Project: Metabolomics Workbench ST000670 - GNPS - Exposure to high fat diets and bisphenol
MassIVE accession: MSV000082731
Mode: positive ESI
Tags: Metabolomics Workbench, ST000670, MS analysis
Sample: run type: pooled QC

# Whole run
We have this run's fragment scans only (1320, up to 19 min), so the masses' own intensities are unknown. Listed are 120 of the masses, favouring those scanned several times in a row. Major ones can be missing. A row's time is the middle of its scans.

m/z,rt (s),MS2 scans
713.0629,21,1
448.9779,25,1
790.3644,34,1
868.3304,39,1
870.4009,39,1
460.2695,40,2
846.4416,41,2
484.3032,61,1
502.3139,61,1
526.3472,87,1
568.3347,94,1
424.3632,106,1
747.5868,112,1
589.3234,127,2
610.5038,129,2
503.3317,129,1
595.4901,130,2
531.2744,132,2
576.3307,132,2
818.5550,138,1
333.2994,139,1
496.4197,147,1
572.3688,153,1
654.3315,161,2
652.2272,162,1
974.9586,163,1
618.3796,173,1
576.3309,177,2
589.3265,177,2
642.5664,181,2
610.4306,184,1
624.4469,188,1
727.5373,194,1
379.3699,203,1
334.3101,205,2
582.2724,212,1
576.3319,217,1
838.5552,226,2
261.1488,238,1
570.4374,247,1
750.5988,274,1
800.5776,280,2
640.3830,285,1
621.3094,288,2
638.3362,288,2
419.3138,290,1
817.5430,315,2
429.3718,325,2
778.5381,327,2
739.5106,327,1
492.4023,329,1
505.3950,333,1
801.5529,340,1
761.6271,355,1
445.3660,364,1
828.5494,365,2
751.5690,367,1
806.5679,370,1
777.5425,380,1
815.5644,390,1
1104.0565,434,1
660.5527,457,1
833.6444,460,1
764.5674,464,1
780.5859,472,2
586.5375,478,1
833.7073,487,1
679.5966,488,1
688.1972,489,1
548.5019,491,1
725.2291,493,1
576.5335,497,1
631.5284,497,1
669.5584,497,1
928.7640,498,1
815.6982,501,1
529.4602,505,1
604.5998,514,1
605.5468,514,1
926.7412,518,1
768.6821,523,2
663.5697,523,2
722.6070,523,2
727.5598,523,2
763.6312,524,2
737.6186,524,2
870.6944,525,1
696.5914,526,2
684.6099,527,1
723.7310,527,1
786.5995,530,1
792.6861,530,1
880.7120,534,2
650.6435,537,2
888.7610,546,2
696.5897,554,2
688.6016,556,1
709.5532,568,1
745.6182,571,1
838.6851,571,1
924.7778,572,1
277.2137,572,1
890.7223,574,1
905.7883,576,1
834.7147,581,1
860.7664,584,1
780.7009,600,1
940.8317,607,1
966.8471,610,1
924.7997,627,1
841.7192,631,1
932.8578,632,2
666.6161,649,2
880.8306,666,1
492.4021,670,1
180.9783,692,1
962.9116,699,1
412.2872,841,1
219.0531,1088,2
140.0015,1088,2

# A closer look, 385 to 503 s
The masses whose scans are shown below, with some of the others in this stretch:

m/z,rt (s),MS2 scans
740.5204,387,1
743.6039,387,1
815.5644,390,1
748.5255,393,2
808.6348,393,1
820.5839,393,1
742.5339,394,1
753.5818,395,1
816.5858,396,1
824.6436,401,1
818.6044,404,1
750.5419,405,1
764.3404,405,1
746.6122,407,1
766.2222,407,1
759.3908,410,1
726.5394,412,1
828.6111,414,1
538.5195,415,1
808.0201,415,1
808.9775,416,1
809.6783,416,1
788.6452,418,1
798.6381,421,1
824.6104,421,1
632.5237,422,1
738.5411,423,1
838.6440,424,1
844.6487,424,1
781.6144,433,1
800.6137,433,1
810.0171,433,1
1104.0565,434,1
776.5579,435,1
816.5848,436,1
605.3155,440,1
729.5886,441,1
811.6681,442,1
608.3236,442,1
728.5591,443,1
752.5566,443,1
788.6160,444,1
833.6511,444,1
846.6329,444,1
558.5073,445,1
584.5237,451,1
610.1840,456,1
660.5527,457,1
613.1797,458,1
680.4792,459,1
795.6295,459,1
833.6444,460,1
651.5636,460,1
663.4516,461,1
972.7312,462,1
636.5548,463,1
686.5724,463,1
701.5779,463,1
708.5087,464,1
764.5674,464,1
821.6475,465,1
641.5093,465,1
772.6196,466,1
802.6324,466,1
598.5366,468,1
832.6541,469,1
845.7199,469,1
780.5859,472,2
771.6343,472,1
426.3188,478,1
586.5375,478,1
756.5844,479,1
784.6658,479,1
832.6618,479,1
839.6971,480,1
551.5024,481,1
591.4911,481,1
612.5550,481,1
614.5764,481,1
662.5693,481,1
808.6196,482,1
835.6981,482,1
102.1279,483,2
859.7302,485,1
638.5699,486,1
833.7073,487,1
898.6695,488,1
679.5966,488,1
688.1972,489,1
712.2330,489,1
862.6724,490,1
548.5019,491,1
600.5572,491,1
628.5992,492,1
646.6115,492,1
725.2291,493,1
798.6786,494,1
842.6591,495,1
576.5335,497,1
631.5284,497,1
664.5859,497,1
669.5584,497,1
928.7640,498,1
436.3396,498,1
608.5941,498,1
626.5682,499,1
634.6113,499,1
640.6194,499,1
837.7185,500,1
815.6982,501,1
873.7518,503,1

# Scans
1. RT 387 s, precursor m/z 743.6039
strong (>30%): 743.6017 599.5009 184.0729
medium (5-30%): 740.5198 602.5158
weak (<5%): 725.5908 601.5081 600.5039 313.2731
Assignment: Level 3: SM 37:2;O2 | C42H83N2O6P | [M+H]+.
Peak formulas, by exact mass: 743.6017 = C42H84N2O6P+ (precursor); 313.2731 = C19H37O3+; 184.0729 = C5H15NO4P+

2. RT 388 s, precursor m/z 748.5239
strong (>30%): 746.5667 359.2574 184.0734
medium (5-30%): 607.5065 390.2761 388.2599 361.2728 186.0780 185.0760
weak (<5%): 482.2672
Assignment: Composition C43H75NO7P+; not identified further. Likely class: Glycerophospholipids.
Peak formulas, by exact mass: 390.2761 = C20H41NO4P+; 388.2599 = C20H39NO4P+; 361.2728 = C23H37O3+; 359.2574 = C23H35O3+; 184.0734 = C5H15NO4P+

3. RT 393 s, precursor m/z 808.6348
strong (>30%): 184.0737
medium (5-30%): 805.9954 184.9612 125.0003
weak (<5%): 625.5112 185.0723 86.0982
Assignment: Tentatively the lipid SM 42:5;O2 (C47H87N2O6P, [M+H]+). What was isolated is the M+1 isotope of that ion.

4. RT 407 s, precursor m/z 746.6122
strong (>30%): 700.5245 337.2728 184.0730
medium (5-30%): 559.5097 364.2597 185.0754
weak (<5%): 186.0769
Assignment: C41H85N3O6P+; most likely C41H81N2O6P as [M+NH4]+. No structure assigned.

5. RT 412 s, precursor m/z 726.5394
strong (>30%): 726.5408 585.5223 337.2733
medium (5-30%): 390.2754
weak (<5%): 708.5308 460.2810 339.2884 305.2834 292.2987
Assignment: [M+H]+ of PE O-36:4, C41H76NO7P.
Peak formulas, by exact mass: 726.5408 = C41H77NO7P+ (precursor); 585.5223 = C39H69O3+ (loss of C2H8NO4P); 460.2810 = C23H43NO6P+; 390.2754 = C20H41NO4P+; 337.2733 = C21H37O3+

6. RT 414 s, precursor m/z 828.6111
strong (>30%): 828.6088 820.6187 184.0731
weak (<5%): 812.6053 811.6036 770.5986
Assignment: Ion formula probably C46H87NO9P+. This scan alone may not settle the call.

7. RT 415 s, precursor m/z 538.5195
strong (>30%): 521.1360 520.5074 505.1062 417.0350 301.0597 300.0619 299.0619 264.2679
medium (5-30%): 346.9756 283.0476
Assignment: Lipid: Cer 18:1;O2/16:0 (C34H67NO3, [M+H]+).
Peak formulas, by exact mass: 520.5074 = C34H66NO2+ (loss of H2O); 264.2679 = C18H34N+

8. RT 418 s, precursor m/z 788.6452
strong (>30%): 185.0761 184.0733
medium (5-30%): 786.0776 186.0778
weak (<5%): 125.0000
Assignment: Probably PC O-37:1, C45H90NO7P, as [M+H]+. This scan alone may not settle the call.
Peak formulas, by exact mass: 184.0733 = C5H15NO4P+; 125.0000 = C2H6O4P+

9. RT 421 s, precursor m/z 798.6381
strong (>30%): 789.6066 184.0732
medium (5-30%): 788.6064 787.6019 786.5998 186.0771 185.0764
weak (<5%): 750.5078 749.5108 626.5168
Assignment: [M+H]+ of PC O-38:3, C46H88NO7P (rule-based lipid annotation).
Peak formulas, by exact mass: 184.0732 = C5H15NO4P+

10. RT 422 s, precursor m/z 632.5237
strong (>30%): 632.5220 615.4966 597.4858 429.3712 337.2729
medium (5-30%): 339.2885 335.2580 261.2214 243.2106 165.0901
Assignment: [M+NH4]+ of DG 18:2_18:3, C39H66O5 (rule-based lipid annotation).
Peak formulas, by exact mass: 632.5220 = C39H70NO5+ (precursor); 615.4966 = C39H67O5+ (loss of NH3); 597.4858 = C39H65O4+ (loss of H2O + NH3); 429.3712 = C29H49O2+; 339.2885 = C21H39O3+; 337.2729 = C21H37O3+; 335.2580 = C21H35O3+; 261.2214 = C18H29O+; 243.2106 = C18H27+

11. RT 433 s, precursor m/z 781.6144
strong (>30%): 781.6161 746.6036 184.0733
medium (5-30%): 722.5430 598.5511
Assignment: Probably SM 38:1;O2, C43H87N2O6P, as [M+Na]+.
Peak formulas, by exact mass: 781.6161 = C43H87N2NaO6P+ (precursor); 722.5430 = C40H78NNaO6P+ (loss of C3H9N)

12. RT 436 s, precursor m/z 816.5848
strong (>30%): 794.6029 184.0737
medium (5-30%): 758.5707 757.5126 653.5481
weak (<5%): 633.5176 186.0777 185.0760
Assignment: Ion formula probably C46H84NNaO7P+. This ion alone may not settle the call.

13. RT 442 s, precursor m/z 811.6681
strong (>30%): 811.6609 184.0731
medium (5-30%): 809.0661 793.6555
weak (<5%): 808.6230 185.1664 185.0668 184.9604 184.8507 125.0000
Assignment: Lipid: SM 42:3;O2 (C47H91N2O6P, [M+H]+).
Peak formulas, by exact mass: 811.6609 = C47H92N2O6P+ (precursor); 793.6555 = C47H90N2O5P+ (loss of H2O); 184.0731 = C5H15NO4P+; 125.0000 = C2H6O4P+

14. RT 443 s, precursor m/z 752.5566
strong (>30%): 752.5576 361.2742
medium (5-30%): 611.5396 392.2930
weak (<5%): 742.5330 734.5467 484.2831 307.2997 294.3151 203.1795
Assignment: Composition C43H79NO7P+; not identified further. Likely class: Glycerophospholipids.
Peak formulas, by exact mass: 752.5576 = C43H79NO7P+ (precursor); 734.5467 = C43H77NO6P+ (loss of H2O); 611.5396 = C41H71O3+ (loss of C2H8NO4P); 484.2831 = C25H43NO6P+; 361.2742 = C23H37O3+; 307.2997 = C21H39O+

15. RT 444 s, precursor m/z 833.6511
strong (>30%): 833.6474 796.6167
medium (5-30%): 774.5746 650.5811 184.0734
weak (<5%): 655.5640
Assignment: Elutes with scan 13, and together they fit one molecule, C47H91N2O6P, as [M+H]+ there and [M+Na]+ here. That would make the ion C47H91N2NaO6P+.
Peak formulas, by exact mass: 833.6474 = C47H91N2NaO6P+ (precursor); 774.5746 = C44H82NNaO6P+ (loss of C3H9N)

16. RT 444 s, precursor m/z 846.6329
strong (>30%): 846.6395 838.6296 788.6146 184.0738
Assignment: Ion formula probably C50H89NO7P+. This scan alone may not settle the call.

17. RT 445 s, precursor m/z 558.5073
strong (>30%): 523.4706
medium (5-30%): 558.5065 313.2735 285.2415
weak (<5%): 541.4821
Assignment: DG 14:0_16:0, C33H64O5, [M+NH4]+; diacylglycerol by its class-specific fragments.
Peak formulas, by exact mass: 558.5065 = C33H68NO5+ (precursor); 523.4706 = C33H63O4+ (loss of H2O + NH3); 313.2735 = C19H37O3+; 285.2415 = C17H33O3+

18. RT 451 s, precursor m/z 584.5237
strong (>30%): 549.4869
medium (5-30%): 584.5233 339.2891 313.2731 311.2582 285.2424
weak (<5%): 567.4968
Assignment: C35H70NO5+; most likely C35H66O5 as [M+NH4]+. No structure assigned. Likely class: Glycerolipids.
Peak formulas, by exact mass: 584.5233 = C35H70NO5+ (precursor); 567.4968 = C35H67O5+ (loss of NH3); 549.4869 = C35H65O4+ (loss of H2O + NH3); 339.2891 = C21H39O3+; 313.2731 = C19H37O3+; 311.2582 = C19H35O3+; 285.2424 = C17H33O3+

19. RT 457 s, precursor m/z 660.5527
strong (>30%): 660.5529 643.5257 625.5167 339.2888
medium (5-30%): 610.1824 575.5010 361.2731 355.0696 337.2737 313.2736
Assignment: Lipid: DG 38:5 (C41H70O5, [M+NH4]+).
Peak formulas, by exact mass: 660.5529 = C41H74NO5+ (precursor); 625.5167 = C41H69O4+ (loss of H2O + NH3); 575.5010 = C37H67O4+ (loss of C4H7NO); 361.2731 = C23H37O3+; 339.2888 = C21H39O3+; 337.2737 = C21H37O3+; 313.2736 = C19H37O3+

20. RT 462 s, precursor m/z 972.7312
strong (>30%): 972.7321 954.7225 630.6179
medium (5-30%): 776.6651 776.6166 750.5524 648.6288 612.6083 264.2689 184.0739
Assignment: C54H101NO13, [M+H]+: Hex2Cer 18:1;O2/24:1 or an isomer (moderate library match). Belongs to dihexosylceramide.
Peak formulas, by exact mass: 972.7321 = C54H102NO13+ (precursor); 954.7225 = C54H100NO12+ (loss of H2O); 630.6179 = C42H80NO2+; 612.6083 = C42H78NO+; 264.2689 = C18H34N+

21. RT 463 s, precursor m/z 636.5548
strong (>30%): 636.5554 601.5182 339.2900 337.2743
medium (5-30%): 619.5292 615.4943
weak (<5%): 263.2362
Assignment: Lipid: DG 18:1_18:2 (C39H70O5, [M+NH4]+).
Peak formulas, by exact mass: 636.5554 = C39H74NO5+ (precursor); 619.5292 = C39H71O5+ (loss of NH3); 601.5182 = C39H69O4+ (loss of H2O + NH3); 339.2900 = C21H39O3+; 337.2743 = C21H37O3+

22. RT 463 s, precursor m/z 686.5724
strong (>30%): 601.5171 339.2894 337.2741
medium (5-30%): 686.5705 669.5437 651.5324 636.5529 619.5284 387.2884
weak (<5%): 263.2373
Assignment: Lipid: DG 40:6 (C43H72O5, [M+NH4]+).
Peak formulas, by exact mass: 686.5705 = C43H76NO5+ (precursor); 669.5437 = C43H73O5+ (loss of NH3); 651.5324 = C43H71O4+ (loss of H2O + NH3); 636.5529 = C39H74NO5+ (loss of C4H2); 619.5284 = C39H71O5+ (loss of C4H5N); 601.5171 = C39H69O4+ (loss of C4H7NO); 387.2884 = C25H39O3+; 339.2894 = C21H39O3+; 337.2741 = C21H37O3+

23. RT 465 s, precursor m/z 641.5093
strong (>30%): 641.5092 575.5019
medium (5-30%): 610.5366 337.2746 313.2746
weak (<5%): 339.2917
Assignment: Comes out with scan 21, and together they fit one molecule, C39H70O5, as [M+NH4]+ there and [M+Na]+ here. That would make the ion C39H70NaO5+.
Peak formulas, by exact mass: 641.5092 = C39H70NaO5+ (precursor); 337.2746 = C21H37O3+; 313.2746 = C19H37O3+

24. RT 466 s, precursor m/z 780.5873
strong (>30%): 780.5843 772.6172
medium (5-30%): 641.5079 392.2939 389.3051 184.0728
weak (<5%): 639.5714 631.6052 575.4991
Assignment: Composition C45H83NO7P+; not identified further. Some main peaks are unassigned, so the spectrum may be mixed.

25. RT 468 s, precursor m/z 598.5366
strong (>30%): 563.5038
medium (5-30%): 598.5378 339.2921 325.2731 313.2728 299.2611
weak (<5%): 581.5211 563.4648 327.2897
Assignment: C36H72NO5+; most likely C36H68O5 as [M+NH4]+. No structure assigned. Likely class: Glycerolipids.
Peak formulas, by exact mass: 598.5378 = C36H72NO5+ (precursor); 563.5038 = C36H67O4+ (loss of H2O + NH3); 327.2897 = C20H39O3+; 325.2731 = C20H37O3+; 313.2728 = C19H37O3+; 299.2611 = C21H33N+•

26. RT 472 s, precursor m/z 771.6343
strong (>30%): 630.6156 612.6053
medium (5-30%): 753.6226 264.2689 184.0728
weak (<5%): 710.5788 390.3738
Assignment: Composition C44H88N2O6P+; not identified further. Likely class: Organic phosphoric acids and derivatives.
Peak formulas, by exact mass: 630.6156 = C42H80NO2+ (loss of C2H8NO4P); 264.2689 = C18H34N+; 184.0728 = C5H15NO4P+

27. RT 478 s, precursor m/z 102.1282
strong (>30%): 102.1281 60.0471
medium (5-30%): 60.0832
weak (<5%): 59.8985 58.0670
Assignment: Ion formula probably C6H16N+.

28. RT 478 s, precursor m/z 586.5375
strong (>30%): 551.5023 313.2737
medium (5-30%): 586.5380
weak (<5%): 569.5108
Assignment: Fragments are those of a diacylglycerol. Mass fits DG 16:0_16:0, C35H68O5, as [M+NH4]+.
Peak formulas, by exact mass: 586.5380 = C35H72NO5+ (precursor); 551.5023 = C35H67O4+ (loss of H2O + NH3); 313.2737 = C19H37O3+

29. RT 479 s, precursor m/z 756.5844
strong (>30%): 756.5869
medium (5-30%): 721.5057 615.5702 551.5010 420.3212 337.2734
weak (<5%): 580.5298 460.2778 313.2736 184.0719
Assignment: Composition C43H83NO7P+; not identified further. Likely class: Glycerophospholipids.
Peak formulas, by exact mass: 756.5869 = C43H83NO7P+ (precursor); 615.5702 = C41H75O3+ (loss of C2H8NO4P); 580.5298 = C36H70NO4+ (loss of C7H13O3P); 551.5010 = C35H67O4+; 337.2734 = C21H37O3+; 313.2736 = C19H37O3+

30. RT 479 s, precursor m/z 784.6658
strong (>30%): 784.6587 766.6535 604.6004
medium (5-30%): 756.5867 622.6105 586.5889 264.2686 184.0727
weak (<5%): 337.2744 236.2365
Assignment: Composition C46H90NO8+; not identified further. Likely class: Sphingolipids.
Peak formulas, by exact mass: 784.6587 = C46H90NO8+ (precursor); 766.6535 = C46H88NO7+ (loss of H2O); 622.6105 = C40H80NO3+ (loss of C6H10O5); 604.6004 = C40H78NO2+ (loss of C6H12O6); 264.2686 = C18H34N+; 236.2365 = C16H30N+

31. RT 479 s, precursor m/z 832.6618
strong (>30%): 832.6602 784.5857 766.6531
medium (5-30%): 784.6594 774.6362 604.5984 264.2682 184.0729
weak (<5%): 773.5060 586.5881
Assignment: Composition C48H91NNaO8+; not identified further. Likely class: Sphingolipids. This ion alone may not settle the call.
Peak formulas, by exact mass: 832.6602 = C48H91NNaO8+ (precursor); 604.5984 = C38H79NNaO2+; 586.5881 = C38H77NNaO+

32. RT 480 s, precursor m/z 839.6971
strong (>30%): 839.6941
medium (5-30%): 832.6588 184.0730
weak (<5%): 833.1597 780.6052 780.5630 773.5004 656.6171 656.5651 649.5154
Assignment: Fragments are those of a sphingomyelin. Mass fits SM 44:3;O2, C49H95N2O6P, as [M+H]+.
Peak formulas, by exact mass: 839.6941 = C49H96N2O6P+ (precursor); 184.0730 = C5H15NO4P+

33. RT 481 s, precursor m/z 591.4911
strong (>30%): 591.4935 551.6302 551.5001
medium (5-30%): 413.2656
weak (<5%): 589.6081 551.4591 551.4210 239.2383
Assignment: Appears at about the same time as scan 28, and the two masses fit one molecule, C35H68O5, as [M+NH4]+ there and [M+Na]+ here. So this ion is probably C35H68NaO5+.

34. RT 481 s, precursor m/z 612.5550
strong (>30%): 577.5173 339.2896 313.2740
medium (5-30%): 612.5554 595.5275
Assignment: Level 3: DG 16:0_18:1 | C37H70O5 | [M+NH4]+.
Peak formulas, by exact mass: 612.5554 = C37H74NO5+ (precursor); 595.5275 = C37H71O5+ (loss of NH3); 577.5173 = C37H69O4+ (loss of H2O + NH3); 339.2896 = C21H39O3+; 313.2740 = C19H37O3+

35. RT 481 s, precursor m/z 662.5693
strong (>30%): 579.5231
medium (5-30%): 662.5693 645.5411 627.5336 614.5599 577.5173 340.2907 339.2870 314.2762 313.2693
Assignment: Composition C41H76NO5+; not identified further. Likely class: Glycerolipids.
Peak formulas, by exact mass: 662.5693 = C41H76NO5+ (precursor); 627.5336 = C41H71O4+ (loss of H2O + NH3); 577.5173 = C37H69O4+ (loss of C4H7NO)

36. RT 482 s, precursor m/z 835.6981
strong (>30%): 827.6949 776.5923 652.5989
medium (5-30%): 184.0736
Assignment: Ion formula probably C48H97N2NaO5P+. This ion alone may not settle the call.

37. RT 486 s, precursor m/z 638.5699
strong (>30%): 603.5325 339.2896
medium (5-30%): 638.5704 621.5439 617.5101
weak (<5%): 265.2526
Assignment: Fragments are those of a diacylglycerol. Mass fits DG 18:1_18:1, C39H72O5, as [M+NH4]+.
Peak formulas, by exact mass: 638.5704 = C39H76NO5+ (precursor); 621.5439 = C39H73O5+ (loss of NH3); 603.5325 = C39H71O4+ (loss of H2O + NH3); 339.2896 = C21H39O3+

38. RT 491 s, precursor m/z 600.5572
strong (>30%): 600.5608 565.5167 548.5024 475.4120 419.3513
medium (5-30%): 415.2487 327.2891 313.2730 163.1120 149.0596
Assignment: Ion formula probably C36H74NO5+. Likely class: Glycerolipids. This scan alone may not settle the call.
Peak formulas, by exact mass: 600.5608 = C36H74NO5+ (precursor); 565.5167 = C36H69O4+ (loss of H2O + NH3); 548.5024 = C35H66NO3+; 327.2891 = C20H39O3+; 313.2730 = C19H37O3+; 163.1120 = C11H15O+; 149.0596 = C9H9O2+

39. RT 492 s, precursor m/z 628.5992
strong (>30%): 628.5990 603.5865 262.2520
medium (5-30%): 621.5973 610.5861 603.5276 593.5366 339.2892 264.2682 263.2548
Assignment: Formula only (level 4): ion C42H78NO2+; adduct uncertain.
Peak formulas, by exact mass: 628.5990 = C42H78NO2+ (precursor); 264.2682 = C18H34N+; 262.2520 = C18H32N+

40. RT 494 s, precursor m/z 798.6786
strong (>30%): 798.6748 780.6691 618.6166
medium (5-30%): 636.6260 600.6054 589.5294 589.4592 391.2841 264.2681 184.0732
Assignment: C47H92NO8+; most likely C47H91NO8 as [M+H]+. No structure assigned. Likely class: Sphingolipids.
Peak formulas, by exact mass: 798.6748 = C47H92NO8+ (precursor); 780.6691 = C47H90NO7+ (loss of H2O); 636.6260 = C41H82NO3+ (loss of C6H10O5); 618.6166 = C41H80NO2+ (loss of C6H12O6); 600.6054 = C41H78NO+ (loss of C6H14O7); 391.2841 = C24H39O4+; 264.2681 = C18H34N+

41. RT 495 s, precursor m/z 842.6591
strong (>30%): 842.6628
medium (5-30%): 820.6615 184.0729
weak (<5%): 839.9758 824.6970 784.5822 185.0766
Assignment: PC 40:2, C48H92NO8P, [M+H]+; phosphatidylcholine by its class-specific fragments.
Peak formulas, by exact mass: 842.6628 = C48H93NO8P+ (precursor); 784.5822 = C44H83NO8P+ (loss of C4H10); 184.0729 = C5H15NO4P+

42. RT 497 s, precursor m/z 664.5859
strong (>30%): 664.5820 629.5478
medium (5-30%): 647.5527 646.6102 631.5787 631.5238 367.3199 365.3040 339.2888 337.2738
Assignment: Ion formula probably C41H78NO5+.
Peak formulas, by exact mass: 664.5820 = C41H78NO5+ (precursor); 629.5478 = C41H73O4+ (loss of H2O + NH3); 367.3199 = C23H43O3+; 365.3040 = C23H41O3+; 339.2888 = C21H39O3+; 337.2738 = C21H37O3+

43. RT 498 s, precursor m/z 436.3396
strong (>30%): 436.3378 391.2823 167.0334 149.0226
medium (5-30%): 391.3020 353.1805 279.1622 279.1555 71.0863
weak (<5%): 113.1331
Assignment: Precursor loses C2H7N to 391.2823. Small ions: 71.0863 C5H11+. No formula scored well. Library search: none.

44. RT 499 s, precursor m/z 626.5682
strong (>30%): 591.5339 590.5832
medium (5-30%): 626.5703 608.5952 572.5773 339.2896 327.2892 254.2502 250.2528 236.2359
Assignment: C38H76NO5+; most likely C38H72O5 as [M+NH4]+. No structure assigned. Likely class: Glycerolipids.
Peak formulas, by exact mass: 626.5703 = C38H76NO5+ (precursor); 591.5339 = C38H71O4+ (loss of H2O + NH3); 339.2896 = C21H39O3+; 327.2892 = C20H39O3+; 250.2528 = C17H32N+

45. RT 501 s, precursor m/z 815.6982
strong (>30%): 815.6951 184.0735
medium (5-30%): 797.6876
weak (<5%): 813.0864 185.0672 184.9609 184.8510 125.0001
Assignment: Lipid: SM 42:1;O2 (C47H95N2O6P, [M+H]+).
Peak formulas, by exact mass: 815.6951 = C47H96N2O6P+ (precursor); 797.6876 = C47H94N2O5P+ (loss of H2O); 184.0735 = C5H15NO4P+; 125.0001 = C2H6O4P+

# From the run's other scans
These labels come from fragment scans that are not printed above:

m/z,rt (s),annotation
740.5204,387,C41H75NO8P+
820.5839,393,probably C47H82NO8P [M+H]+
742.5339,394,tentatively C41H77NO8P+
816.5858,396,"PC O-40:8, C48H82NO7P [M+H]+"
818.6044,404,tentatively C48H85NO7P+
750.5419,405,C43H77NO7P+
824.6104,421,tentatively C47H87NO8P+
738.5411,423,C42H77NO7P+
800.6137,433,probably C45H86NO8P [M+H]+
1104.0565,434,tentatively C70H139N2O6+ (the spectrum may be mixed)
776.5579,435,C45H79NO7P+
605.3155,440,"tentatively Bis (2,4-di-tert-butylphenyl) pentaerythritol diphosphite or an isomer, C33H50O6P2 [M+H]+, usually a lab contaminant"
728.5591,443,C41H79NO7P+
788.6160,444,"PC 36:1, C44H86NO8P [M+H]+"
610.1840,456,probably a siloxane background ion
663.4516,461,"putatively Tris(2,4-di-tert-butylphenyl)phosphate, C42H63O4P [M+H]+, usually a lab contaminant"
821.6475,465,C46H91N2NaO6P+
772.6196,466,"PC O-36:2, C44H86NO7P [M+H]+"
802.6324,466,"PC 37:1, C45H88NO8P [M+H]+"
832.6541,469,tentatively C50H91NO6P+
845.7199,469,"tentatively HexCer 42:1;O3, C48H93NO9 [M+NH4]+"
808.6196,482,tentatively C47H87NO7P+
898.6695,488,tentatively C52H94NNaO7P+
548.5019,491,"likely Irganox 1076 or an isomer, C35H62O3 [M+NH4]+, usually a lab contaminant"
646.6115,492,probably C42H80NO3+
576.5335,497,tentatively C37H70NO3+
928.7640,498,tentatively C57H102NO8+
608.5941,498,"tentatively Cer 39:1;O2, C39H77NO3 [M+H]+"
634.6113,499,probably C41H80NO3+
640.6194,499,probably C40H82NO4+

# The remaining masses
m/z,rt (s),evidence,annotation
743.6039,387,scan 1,"SM 37:2;O2, C42H83N2O6P [M+H]+"
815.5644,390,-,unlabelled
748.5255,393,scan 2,C43H75NO7P+
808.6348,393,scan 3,perhaps an isotope peak of C47H88N2O6P+
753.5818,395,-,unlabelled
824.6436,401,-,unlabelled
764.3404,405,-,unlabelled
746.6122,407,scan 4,probably C41H81N2O6P [M+NH4]+
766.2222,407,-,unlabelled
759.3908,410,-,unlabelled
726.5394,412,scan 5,"PE O-36:4, C41H76NO7P [M+H]+"
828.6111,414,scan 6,tentatively C46H87NO9P+
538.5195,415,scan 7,"Cer 18:1;O2/16:0, C34H67NO3 [M+H]+"
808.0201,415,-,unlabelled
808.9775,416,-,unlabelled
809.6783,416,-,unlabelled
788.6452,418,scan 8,"likely PC O-37:1, C45H90NO7P [M+H]+"
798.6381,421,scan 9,"PC O-38:3, C46H88NO7P [M+H]+"
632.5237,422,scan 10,"DG 18:2_18:3, C39H66O5 [M+NH4]+"
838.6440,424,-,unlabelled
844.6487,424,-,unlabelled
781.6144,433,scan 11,"likely SM 38:1;O2, C43H87N2O6P [M+Na]+"
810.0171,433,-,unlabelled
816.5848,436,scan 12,tentatively C46H84NNaO7P+
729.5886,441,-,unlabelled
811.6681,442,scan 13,"SM 42:3;O2, C47H91N2O6P [M+H]+"
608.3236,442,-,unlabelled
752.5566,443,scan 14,C43H79NO7P+
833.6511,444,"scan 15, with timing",probably [M+Na]+ of the molecule that gives 811.6681 (SM 42:3;O2)
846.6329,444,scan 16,tentatively C50H89NO7P+
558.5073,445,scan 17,"DG 14:0_16:0, C33H64O5 [M+NH4]+"
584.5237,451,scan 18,probably C35H66O5 [M+NH4]+
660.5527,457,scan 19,"DG 38:5, C41H70O5 [M+NH4]+"
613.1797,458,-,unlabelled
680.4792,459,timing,"probably [M+NH4]+ of the molecule that gives 663.4516 (putatively Tris(2,4-di-tert-butylphenyl)phosphate), usually a lab contaminant"
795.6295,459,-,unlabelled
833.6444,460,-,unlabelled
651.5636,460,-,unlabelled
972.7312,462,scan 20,"tentatively Hex2Cer 18:1;O2/24:1 or an isomer, C54H101NO13 [M+H]+"
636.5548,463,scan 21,"DG 18:1_18:2, C39H70O5 [M+NH4]+"
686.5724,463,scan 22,"DG 40:6, C43H72O5 [M+NH4]+"
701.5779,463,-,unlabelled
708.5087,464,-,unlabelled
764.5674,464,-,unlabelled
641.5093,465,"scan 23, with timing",probably [M+Na]+ of the molecule that gives 636.5548 (DG 18:1_18:2)
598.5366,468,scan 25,probably C36H68O5 [M+NH4]+
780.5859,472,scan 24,probably C45H83NO7P+ (the spectrum may be mixed)
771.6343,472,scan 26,C44H88N2O6P+
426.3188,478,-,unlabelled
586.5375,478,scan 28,"DG 16:0_16:0, C35H68O5 [M+NH4]+"
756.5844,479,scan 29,C43H83NO7P+
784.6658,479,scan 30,C46H90NO8+
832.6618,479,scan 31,probably C48H91NNaO8+
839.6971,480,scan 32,"SM 44:3;O2, C49H95N2O6P [M+H]+"
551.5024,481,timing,probably [M+H-H2O]+ of the molecule that gives 586.5375 (DG 16:0_16:0)
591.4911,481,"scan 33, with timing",probably [M+Na]+ of the molecule that gives 586.5375 (DG 16:0_16:0)
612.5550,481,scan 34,"DG 16:0_18:1, C37H70O5 [M+NH4]+"
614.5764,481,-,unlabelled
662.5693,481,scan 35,C41H76NO5+
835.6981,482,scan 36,tentatively C48H97N2NaO5P+
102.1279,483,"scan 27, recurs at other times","tentatively C6H16N+ (perhaps background, or a peak's tail)"
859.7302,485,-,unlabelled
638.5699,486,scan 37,"DG 18:1_18:1, C39H72O5 [M+NH4]+"
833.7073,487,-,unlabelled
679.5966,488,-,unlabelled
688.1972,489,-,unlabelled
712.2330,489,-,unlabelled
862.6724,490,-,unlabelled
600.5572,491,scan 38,tentatively C36H74NO5+
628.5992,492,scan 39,C42H78NO2+
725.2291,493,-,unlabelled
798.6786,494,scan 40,probably C47H91NO8 [M+H]+
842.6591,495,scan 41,"PC 40:2, C48H92NO8P [M+H]+"
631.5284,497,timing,probably [M+Na]+ of the molecule that gives 626.5682 (C38H72O5)
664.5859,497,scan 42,tentatively C41H78NO5+
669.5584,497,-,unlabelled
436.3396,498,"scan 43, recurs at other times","unlabelled (perhaps background, or a peak's tail)"
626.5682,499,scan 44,probably C38H72O5 [M+NH4]+
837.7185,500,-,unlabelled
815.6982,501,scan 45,"SM 42:1;O2, C47H95N2O6P [M+H]+"
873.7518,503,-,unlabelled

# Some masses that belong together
- At 442 s, 2 masses probably come from one molecule, SM 42:3;O2 (C47H91N2O6P): 811.6681 [M+H]+ and 833.6511 [M+Na]+.
- At 461 s, 2 masses probably come from one molecule, putatively Tris(2,4-di-tert-butylphenyl)phosphate (C42H63O4P), usually a lab contaminant: 663.4516 [M+H]+ and 680.4792 [M+NH4]+.
- At 463 s, 2 masses probably come from one molecule, DG 18:1_18:2 (C39H70O5): 636.5548 [M+NH4]+ and 641.5093 [M+Na]+.
- At 478 s, 3 masses probably come from one molecule, DG 16:0_16:0 (C35H68O5): 586.5375 [M+NH4]+, 591.4911 [M+Na]+ and 551.5024 [M+H-H2O]+.
- At 499 s, 2 masses probably come from one molecule, C38H72O5: 626.5682 [M+NH4]+ and 631.5284 [M+Na]+.